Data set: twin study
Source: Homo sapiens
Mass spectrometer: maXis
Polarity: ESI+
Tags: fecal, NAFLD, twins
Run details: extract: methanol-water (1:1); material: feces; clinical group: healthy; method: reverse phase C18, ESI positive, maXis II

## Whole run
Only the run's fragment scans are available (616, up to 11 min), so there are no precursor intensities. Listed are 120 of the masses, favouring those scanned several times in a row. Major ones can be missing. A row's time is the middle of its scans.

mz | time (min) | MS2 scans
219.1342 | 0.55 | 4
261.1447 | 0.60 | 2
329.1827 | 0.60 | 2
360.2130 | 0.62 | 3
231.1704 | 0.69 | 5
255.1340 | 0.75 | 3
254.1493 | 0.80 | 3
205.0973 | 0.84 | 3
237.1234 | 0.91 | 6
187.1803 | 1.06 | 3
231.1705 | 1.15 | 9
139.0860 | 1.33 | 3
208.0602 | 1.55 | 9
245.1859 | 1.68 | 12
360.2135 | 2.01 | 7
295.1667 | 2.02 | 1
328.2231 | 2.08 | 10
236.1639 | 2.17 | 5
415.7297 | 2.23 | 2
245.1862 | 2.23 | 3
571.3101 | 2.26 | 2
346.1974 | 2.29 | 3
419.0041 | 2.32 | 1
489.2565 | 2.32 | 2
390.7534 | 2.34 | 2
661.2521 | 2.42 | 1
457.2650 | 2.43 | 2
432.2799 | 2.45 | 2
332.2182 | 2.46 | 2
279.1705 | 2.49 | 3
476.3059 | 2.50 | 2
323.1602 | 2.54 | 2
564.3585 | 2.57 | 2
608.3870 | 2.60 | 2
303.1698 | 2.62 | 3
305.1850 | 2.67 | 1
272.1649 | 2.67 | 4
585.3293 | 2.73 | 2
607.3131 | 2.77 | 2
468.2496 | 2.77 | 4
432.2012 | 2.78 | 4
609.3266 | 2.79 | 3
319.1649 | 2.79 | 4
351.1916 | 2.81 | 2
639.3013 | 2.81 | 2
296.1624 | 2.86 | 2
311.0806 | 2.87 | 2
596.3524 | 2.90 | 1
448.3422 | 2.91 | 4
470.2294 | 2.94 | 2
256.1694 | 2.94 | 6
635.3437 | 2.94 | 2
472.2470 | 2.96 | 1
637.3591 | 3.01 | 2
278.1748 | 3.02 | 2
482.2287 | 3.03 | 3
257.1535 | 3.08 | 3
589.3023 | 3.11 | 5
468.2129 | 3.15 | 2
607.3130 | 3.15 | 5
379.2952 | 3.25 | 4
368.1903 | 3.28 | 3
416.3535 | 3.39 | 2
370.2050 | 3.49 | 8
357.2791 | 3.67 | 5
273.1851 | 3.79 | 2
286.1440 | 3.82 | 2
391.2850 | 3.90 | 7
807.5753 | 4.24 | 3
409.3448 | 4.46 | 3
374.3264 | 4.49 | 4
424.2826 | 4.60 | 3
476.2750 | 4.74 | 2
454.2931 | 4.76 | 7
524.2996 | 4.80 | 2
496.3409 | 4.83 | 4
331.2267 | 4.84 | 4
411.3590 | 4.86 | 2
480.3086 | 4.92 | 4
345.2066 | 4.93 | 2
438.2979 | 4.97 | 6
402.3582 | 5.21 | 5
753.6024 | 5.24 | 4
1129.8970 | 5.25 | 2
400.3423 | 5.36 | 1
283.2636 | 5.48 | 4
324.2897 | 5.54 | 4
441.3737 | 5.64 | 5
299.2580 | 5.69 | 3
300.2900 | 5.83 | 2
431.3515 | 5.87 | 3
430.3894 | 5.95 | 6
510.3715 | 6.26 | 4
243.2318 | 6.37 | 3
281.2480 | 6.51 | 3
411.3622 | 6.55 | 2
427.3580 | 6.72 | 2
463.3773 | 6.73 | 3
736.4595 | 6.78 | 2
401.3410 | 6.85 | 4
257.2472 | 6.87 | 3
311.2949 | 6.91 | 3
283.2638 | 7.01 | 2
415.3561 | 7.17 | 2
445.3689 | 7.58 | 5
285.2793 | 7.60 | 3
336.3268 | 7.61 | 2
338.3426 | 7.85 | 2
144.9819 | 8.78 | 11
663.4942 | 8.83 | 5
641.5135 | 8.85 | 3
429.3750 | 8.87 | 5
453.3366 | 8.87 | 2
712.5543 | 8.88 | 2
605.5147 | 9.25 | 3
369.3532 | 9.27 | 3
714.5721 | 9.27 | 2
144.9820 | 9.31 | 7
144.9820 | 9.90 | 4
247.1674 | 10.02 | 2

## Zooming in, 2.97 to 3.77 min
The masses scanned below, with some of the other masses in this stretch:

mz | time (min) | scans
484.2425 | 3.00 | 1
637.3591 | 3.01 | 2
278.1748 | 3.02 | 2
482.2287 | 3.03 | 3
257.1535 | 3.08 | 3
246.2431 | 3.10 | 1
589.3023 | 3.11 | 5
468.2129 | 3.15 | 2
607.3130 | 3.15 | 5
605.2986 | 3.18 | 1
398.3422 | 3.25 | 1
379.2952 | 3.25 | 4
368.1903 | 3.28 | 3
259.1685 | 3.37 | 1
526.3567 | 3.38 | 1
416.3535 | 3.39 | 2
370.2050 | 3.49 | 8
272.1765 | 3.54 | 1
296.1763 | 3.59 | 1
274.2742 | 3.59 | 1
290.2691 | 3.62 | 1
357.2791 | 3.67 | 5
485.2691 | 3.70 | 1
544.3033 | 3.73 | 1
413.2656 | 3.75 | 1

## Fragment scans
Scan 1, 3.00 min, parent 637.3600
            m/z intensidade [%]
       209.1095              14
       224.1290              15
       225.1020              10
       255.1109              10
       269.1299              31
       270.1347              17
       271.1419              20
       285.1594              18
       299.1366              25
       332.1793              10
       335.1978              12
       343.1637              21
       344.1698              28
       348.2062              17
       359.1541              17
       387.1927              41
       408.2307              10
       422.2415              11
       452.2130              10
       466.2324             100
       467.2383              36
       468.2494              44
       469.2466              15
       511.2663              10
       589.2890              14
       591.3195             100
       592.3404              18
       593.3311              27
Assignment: Tentative composition C35H49N4O7+. This scan alone may not settle the call. Estimated probability 0.68.
Peak assignments: 224.1290 C15H16N2+•; 225.1020 C14H13N2O+; 255.1109 C15H15N2O2+; 269.1299 C21H17+; 270.1347 C16H18N2O2+•; 271.1419 C16H19N2O2+; 285.1594 C17H21N2O2+; 299.1366 C17H19N2O3+; 332.1793 C14H26N3O6+; 335.1978 C23H27O2+; 343.1637 C19H23N2O4+; 344.1698 C16H26NO7+; 348.2062 C22H26N3O+; 359.1541 C14H23N4O7+; 387.1927 C26H27O3+; 422.2415 C25H32N3O3+; 452.2130 C25H30N3O5+; 466.2324 C26H32N3O5+; 468.2494 C26H34N3O5+; 511.2663 C30H39O7+; 593.3311 C33H45N4O6+ loss of C2H4O

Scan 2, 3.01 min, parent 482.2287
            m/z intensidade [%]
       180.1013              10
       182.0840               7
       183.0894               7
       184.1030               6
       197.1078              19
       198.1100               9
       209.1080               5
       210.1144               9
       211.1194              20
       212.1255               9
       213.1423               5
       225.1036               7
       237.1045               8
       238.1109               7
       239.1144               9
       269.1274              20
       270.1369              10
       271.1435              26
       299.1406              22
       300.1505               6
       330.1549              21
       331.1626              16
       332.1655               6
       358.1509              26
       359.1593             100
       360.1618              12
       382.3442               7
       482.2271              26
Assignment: Ion C26H32N3O6+, likely [M+H]+ of C26H31N3O6; structure open. This scan alone may not settle the call. Estimated probability 0.71.
Peak assignments: 180.1013 C10H14NO2+; 211.1194 C11H17NO3+•; 269.1274 C16H17N2O2+; 271.1435 C16H19N2O2+; 299.1406 C22H19O+; 330.1549 C18H22N2O4+•; 331.1626 C18H23N2O4+; 358.1509 C19H22N2O5+•; 359.1593 C19H23N2O5+; 482.2271 C26H32N3O6+ precursor

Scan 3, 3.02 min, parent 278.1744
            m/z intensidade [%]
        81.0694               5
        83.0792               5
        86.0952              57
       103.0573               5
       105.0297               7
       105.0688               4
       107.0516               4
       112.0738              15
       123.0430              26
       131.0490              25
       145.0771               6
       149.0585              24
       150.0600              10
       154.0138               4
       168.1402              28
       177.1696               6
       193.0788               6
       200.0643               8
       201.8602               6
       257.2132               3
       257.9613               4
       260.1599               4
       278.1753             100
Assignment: Ion C16H24NO3+, likely [M+H]+ of C16H23NO3; structure open. This scan alone may not settle the call. Estimated probability 0.79.
Peak assignments: 81.0694 C6H9+; 86.0952 C5H12N+; 105.0688 C8H9+; 123.0430 C7H7O2+; 131.0490 C9H7O+; 149.0585 C9H9O2+; 278.1753 C16H24NO3+ precursor

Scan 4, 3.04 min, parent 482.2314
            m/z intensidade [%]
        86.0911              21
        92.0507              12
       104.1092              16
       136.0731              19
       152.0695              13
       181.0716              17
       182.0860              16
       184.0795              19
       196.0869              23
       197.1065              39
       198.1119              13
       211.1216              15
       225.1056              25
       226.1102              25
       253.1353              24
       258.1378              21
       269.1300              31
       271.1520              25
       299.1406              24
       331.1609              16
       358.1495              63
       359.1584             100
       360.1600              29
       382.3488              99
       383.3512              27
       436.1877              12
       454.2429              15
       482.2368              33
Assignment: Tentative composition C26H32N3O6+. This scan alone may not settle the call. Estimated probability 0.65.
Peak assignments: 152.0695 C8H10NO2+; 181.0716 C9H11NO3+•; 184.0795 C5H14NO6+; 197.1065 C13H13N2+; 211.1216 C14H15N2+; 225.1056 C7H17N2O6+; 226.1102 C14H14N2O+•; 258.1378 C20H18+•; 269.1300 C21H17+; 271.1520 C14H23O5+; 299.1406 C22H19O+; 358.1495 C19H22N2O5+•; 359.1584 C19H23N2O5+

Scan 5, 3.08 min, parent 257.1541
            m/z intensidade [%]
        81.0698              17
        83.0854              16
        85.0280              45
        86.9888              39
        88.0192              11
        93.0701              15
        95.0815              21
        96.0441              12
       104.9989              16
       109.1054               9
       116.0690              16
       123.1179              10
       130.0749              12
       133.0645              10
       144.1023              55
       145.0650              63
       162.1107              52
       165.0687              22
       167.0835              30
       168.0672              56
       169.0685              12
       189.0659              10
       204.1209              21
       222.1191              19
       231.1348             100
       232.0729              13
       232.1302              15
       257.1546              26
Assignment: Tentative composition C17H21O2+. This scan alone may not settle the call. Some main peaks are unassigned, so the spectrum may be mixed.

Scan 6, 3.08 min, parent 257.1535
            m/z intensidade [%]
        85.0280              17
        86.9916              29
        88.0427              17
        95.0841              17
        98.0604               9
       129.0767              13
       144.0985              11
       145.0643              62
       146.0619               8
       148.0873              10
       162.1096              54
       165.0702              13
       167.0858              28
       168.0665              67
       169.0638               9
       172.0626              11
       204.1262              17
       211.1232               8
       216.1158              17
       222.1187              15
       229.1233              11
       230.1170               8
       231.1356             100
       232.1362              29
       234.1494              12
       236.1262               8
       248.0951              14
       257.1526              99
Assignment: Ion C17H21O2+, likely [M+H]+ of C17H20O2; structure open.

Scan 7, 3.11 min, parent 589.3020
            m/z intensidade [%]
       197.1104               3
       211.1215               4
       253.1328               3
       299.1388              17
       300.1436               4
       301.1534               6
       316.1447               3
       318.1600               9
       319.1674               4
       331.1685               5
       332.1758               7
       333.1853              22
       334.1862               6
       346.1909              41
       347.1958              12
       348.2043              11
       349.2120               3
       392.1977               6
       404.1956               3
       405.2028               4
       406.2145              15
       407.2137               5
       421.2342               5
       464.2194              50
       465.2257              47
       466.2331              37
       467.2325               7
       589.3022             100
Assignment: Ion C33H41N4O6+, likely [M+H]+ of C33H40N4O6; structure open. Estimated probability 0.83.
Ranked candidates for C33H40N4O6 [M+H]+: 13% CC=C1C(=CC2=NC(=Cc3[nH]c(CC4NC(=O)C(CC)=C4C)c(C)c3CCC(=O)O)C(CCC(=O)O)=C2C)NC(=O)C1C (in silico); 87% something else
Peak assignments: 211.1215 C14H15N2+; 253.1328 C16H17N2O+; 299.1388 C17H19N2O3+; 301.1534 C17H21N2O3+; 319.1674 C22H23O2+; 331.1685 C23H23O2+; 348.2043 C22H26N3O+; 392.1977 C28H26NO+; 404.1956 C24H26N3O3+; 405.2028 C26H29O4+; 406.2145 C29H28NO+; 407.2137 C21H31N2O6+; 464.2194 C31H30NO3+; 465.2257 C28H33O6+; 589.3022 C33H41N4O6+ precursor

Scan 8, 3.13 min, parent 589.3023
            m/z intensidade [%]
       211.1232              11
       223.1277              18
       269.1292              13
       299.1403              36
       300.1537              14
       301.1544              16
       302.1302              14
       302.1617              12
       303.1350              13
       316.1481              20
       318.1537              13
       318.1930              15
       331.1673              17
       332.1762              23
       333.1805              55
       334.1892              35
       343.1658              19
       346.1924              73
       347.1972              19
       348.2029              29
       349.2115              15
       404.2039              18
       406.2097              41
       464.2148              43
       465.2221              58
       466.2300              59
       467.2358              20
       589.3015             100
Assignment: Tentative composition C33H41N4O6+. Estimated probability 0.53.
Ranked candidates for C33H40N4O6 [M+H]+: 19% C=CC1=C(C)C(CC2=NC(=Cc3[nH]c(CC4NC(=O)C(C)=C4CC)c(C)c3CCC(=O)O)C(CCC(=O)O)=C2C)NC1=O; 5% CCC1=C(C)C(=Cc2[nH]c(Cc3[nH]c(C=C4NC(=O)C(C)=C4CC)c(C)c3CCC(=O)O)c(CCC(=O)O)c2C)NC1=O; 3% CCC1=C(C)C(Cc2[nH]c(Cc3[nH]c(CC4=NC(=O)C(C)=C4CC)c(C)c3CCC(=O)O)c(CCC(=O)O)c2C)=NC1=O; 73% something else
Peak assignments: 223.1277 C8H19N2O5+; 269.1292 C21H17+; 299.1403 C22H19O+; 300.1537 C13H22N3O5+; 301.1544 C17H21N2O3+; 302.1302 C21H18O2+•; 302.1617 C20H20N3+; 316.1481 C13H22N3O6+; 318.1537 C17H22N2O4+•; 318.1930 C21H24N3+; 331.1673 C23H23O2+; 332.1762 C23H24O2+•; 333.1805 C18H25N2O4+; 334.1892 C21H24N3O+; 346.1924 C24H26O2+•; 349.2115 C19H29N2O4+; 404.2039 C22H30NO6+; 406.2097 C24H28N3O3+; 464.2148 C26H30N3O5+; 465.2221 C28H33O6+; 466.2300 C26H32N3O5+; 589.3015 C33H41N4O6+ precursor

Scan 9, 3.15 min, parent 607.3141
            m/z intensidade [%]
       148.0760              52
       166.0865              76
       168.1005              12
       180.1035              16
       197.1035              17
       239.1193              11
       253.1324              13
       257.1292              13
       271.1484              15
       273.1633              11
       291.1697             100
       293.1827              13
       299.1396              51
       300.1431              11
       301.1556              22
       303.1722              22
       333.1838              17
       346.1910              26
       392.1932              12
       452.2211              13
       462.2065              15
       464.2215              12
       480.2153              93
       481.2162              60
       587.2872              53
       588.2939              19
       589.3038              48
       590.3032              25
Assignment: Ion C33H43N4O7+, likely [M+H]+ of C33H42N4O7; structure open. This scan alone may not settle the call. Estimated probability 0.75.
Peak assignments: 168.1005 C9H14NO2+; 197.1035 C10H15NO3+•; 253.1324 C16H17N2O+; 271.1484 C9H23N2O7+; 273.1633 C21H21+; 291.1697 C16H23N2O3+; 293.1827 C16H25N2O3+; 303.1722 C22H23O+; 333.1838 C23H25O2+; 392.1932 C23H26N3O3+; 452.2211 C30H30NO3+; 462.2065 C31H28NO3+; 464.2215 C31H30NO3+; 480.2153 C31H30NO4+; 481.2162 C28H33O7+; 588.2939 C33H40N4O6+•; 590.3032 C33H42N4O6+•

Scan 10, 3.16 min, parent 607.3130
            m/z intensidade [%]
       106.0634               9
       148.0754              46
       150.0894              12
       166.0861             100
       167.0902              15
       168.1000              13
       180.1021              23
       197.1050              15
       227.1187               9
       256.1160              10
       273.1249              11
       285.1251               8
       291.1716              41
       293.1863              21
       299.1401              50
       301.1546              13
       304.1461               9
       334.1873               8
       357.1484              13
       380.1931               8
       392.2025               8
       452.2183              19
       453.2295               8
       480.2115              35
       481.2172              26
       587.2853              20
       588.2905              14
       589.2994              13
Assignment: Ion C33H43N4O7+, likely [M+H]+ of C33H42N4O7; structure open. Estimated probability 0.77. Likely class: Tetrapyrroles and derivatives. This scan alone may not settle the call.
Peak assignments: 148.0754 C9H10NO+; 150.0894 C7H10N4+•; 166.0861 C9H12NO2+; 168.1000 C9H14NO2+; 197.1050 C13H13N2+; 256.1160 C12H18NO5+; 273.1249 C20H17O+; 285.1251 C21H17O+; 291.1716 C21H23O+; 293.1863 C19H23N3+•; 301.1546 C17H21N2O3+; 357.1484 C24H21O3+; 380.1931 C22H26N3O3+; 453.2295 C21H33N4O7+; 481.2172 C28H33O7+; 588.2905 C33H40N4O6+•; 589.2994 C33H41N4O6+ loss of H2O

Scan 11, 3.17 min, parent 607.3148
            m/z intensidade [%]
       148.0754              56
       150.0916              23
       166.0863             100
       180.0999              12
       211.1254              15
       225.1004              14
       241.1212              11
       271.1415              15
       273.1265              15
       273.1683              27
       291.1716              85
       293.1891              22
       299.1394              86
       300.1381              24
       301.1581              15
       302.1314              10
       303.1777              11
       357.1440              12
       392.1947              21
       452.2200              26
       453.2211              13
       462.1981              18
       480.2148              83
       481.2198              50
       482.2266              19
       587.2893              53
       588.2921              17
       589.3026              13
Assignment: Ion C33H43N4O7+, likely [M+H]+ of C33H42N4O7; structure open. Estimated probability 0.75. Likely class: Tetrapyrroles and derivatives. This scan alone may not settle the call.
Peak assignments: 148.0754 C9H10NO+; 166.0863 C9H12NO2+; 225.1004 C14H13N2O+; 241.1212 C16H17O2+; 271.1415 C16H19N2O2+; 273.1265 C20H17O+; 291.1716 C21H23O+; 293.1891 C21H25O+; 300.1381 C21H18NO+; 301.1581 C22H21O+; 302.1314 C12H20N3O6+; 303.1777 C15H27O6+; 357.1440 C19H21N2O5+; 392.1947 C23H26N3O3+; 452.2200 C30H30NO3+; 453.2211 C25H31N3O5+•; 462.1981 C26H28N3O5+; 480.2148 C31H30NO4+; 481.2198 C28H33O7+; 482.2266 C26H32N3O6+

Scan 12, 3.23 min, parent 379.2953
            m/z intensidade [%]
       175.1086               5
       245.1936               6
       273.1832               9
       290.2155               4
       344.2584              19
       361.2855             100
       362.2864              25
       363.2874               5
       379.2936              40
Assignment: Tentative composition C22H39N2O3+. This scan alone may not settle the call.

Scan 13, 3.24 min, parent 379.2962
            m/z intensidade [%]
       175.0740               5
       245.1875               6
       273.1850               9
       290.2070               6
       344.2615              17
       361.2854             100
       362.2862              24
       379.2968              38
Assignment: Tentative composition C22H39N2O3+. This scan alone may not settle the call.

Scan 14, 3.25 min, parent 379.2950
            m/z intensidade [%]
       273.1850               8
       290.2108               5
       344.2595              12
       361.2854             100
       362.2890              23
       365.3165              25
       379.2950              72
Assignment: Tentative composition C22H39N2O3+. This scan alone may not settle the call.

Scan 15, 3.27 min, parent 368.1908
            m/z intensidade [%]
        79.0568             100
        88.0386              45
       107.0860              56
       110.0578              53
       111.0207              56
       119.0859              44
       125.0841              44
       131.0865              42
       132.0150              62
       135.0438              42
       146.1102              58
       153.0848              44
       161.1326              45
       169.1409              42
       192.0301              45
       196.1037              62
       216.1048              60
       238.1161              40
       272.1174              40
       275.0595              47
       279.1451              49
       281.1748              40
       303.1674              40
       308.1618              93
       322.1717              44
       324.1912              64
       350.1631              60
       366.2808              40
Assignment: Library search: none. No formula scored well. Fragments with one fitting formula: 161.1326 C12H17+, 88.0386 C3H6NO2+.

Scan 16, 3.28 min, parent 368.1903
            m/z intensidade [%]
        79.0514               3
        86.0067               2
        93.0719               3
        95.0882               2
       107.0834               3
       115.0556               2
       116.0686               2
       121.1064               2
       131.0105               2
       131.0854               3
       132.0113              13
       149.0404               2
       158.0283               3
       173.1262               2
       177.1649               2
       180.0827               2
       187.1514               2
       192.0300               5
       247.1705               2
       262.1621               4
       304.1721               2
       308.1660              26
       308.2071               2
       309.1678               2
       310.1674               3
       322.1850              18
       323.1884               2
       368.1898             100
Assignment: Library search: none. No formula scored well. Mass differences fit CH2O2 to 322.1850. Fragments with one fitting formula: 131.0854 C10H11+.

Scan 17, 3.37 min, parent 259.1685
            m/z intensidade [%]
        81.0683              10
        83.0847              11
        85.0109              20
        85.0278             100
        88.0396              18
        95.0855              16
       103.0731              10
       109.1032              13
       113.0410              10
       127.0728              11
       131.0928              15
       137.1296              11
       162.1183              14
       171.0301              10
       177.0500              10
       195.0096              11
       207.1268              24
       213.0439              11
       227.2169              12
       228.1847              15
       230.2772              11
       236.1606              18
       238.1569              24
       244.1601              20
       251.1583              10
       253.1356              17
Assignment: Tentative composition C17H23O2+. Some main peaks are unassigned, so the spectrum may be mixed.

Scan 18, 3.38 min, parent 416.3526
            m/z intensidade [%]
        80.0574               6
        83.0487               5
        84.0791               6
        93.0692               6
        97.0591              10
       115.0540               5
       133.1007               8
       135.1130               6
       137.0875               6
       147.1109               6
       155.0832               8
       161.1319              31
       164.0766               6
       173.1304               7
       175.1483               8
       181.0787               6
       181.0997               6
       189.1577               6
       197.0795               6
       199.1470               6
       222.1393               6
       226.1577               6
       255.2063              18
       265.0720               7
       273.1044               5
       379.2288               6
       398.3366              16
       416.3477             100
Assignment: [M+H]+ of C27H45NO2; best candidate, uncertain: Tomatidine, CC1CCC2(NC1)OC1CC3C4CCC5CC(O)CCC5(C)C4CCC3(C)C1C2C.

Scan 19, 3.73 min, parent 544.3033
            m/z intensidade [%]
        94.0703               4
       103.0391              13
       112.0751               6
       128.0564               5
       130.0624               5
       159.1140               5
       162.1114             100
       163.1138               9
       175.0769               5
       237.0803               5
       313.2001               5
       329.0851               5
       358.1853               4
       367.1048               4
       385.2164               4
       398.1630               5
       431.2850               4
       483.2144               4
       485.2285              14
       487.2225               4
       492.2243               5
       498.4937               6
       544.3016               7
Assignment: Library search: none. No formula scored well. Mass differences fit C3H9N to 485.2285. Fragments with one fitting formula: 103.0391 C4H7O3+.

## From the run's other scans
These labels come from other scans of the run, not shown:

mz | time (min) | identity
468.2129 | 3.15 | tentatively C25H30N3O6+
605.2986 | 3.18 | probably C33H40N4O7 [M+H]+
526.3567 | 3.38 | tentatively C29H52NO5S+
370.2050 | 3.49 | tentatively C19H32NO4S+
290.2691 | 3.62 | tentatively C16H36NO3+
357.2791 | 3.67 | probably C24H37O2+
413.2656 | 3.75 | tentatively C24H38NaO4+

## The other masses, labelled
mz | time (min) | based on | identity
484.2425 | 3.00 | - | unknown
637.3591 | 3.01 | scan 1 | tentatively C35H49N4O7+
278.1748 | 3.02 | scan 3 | probably C16H23NO3 [M+H]+
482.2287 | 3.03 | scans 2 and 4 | probably C26H31N3O6 [M+H]+
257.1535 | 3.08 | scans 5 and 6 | probably C17H20O2 [M+H]+
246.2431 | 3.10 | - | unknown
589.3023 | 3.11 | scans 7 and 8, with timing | probably [M+H-H2O]+ of the molecule that gives 607.3130 (C33H42N4O7)
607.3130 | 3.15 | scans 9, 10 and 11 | probably C33H42N4O7 [M+H]+
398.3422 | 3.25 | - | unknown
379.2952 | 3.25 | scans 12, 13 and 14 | tentatively C22H39N2O3+
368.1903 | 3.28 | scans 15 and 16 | unknown
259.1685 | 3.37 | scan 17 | tentatively C17H23O2+ (the spectrum may be mixed)
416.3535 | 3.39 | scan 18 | tentatively Tomatidine, C27H45NO2 [M+H]+
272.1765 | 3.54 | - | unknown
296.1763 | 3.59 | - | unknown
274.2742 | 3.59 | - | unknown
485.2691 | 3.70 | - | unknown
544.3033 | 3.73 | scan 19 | unknown

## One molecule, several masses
- At 3.15 min, 2 masses probably come from one molecule, C33H42N4O7: 607.3130 [M+H]+ and 589.3023 [M+H-H2O]+.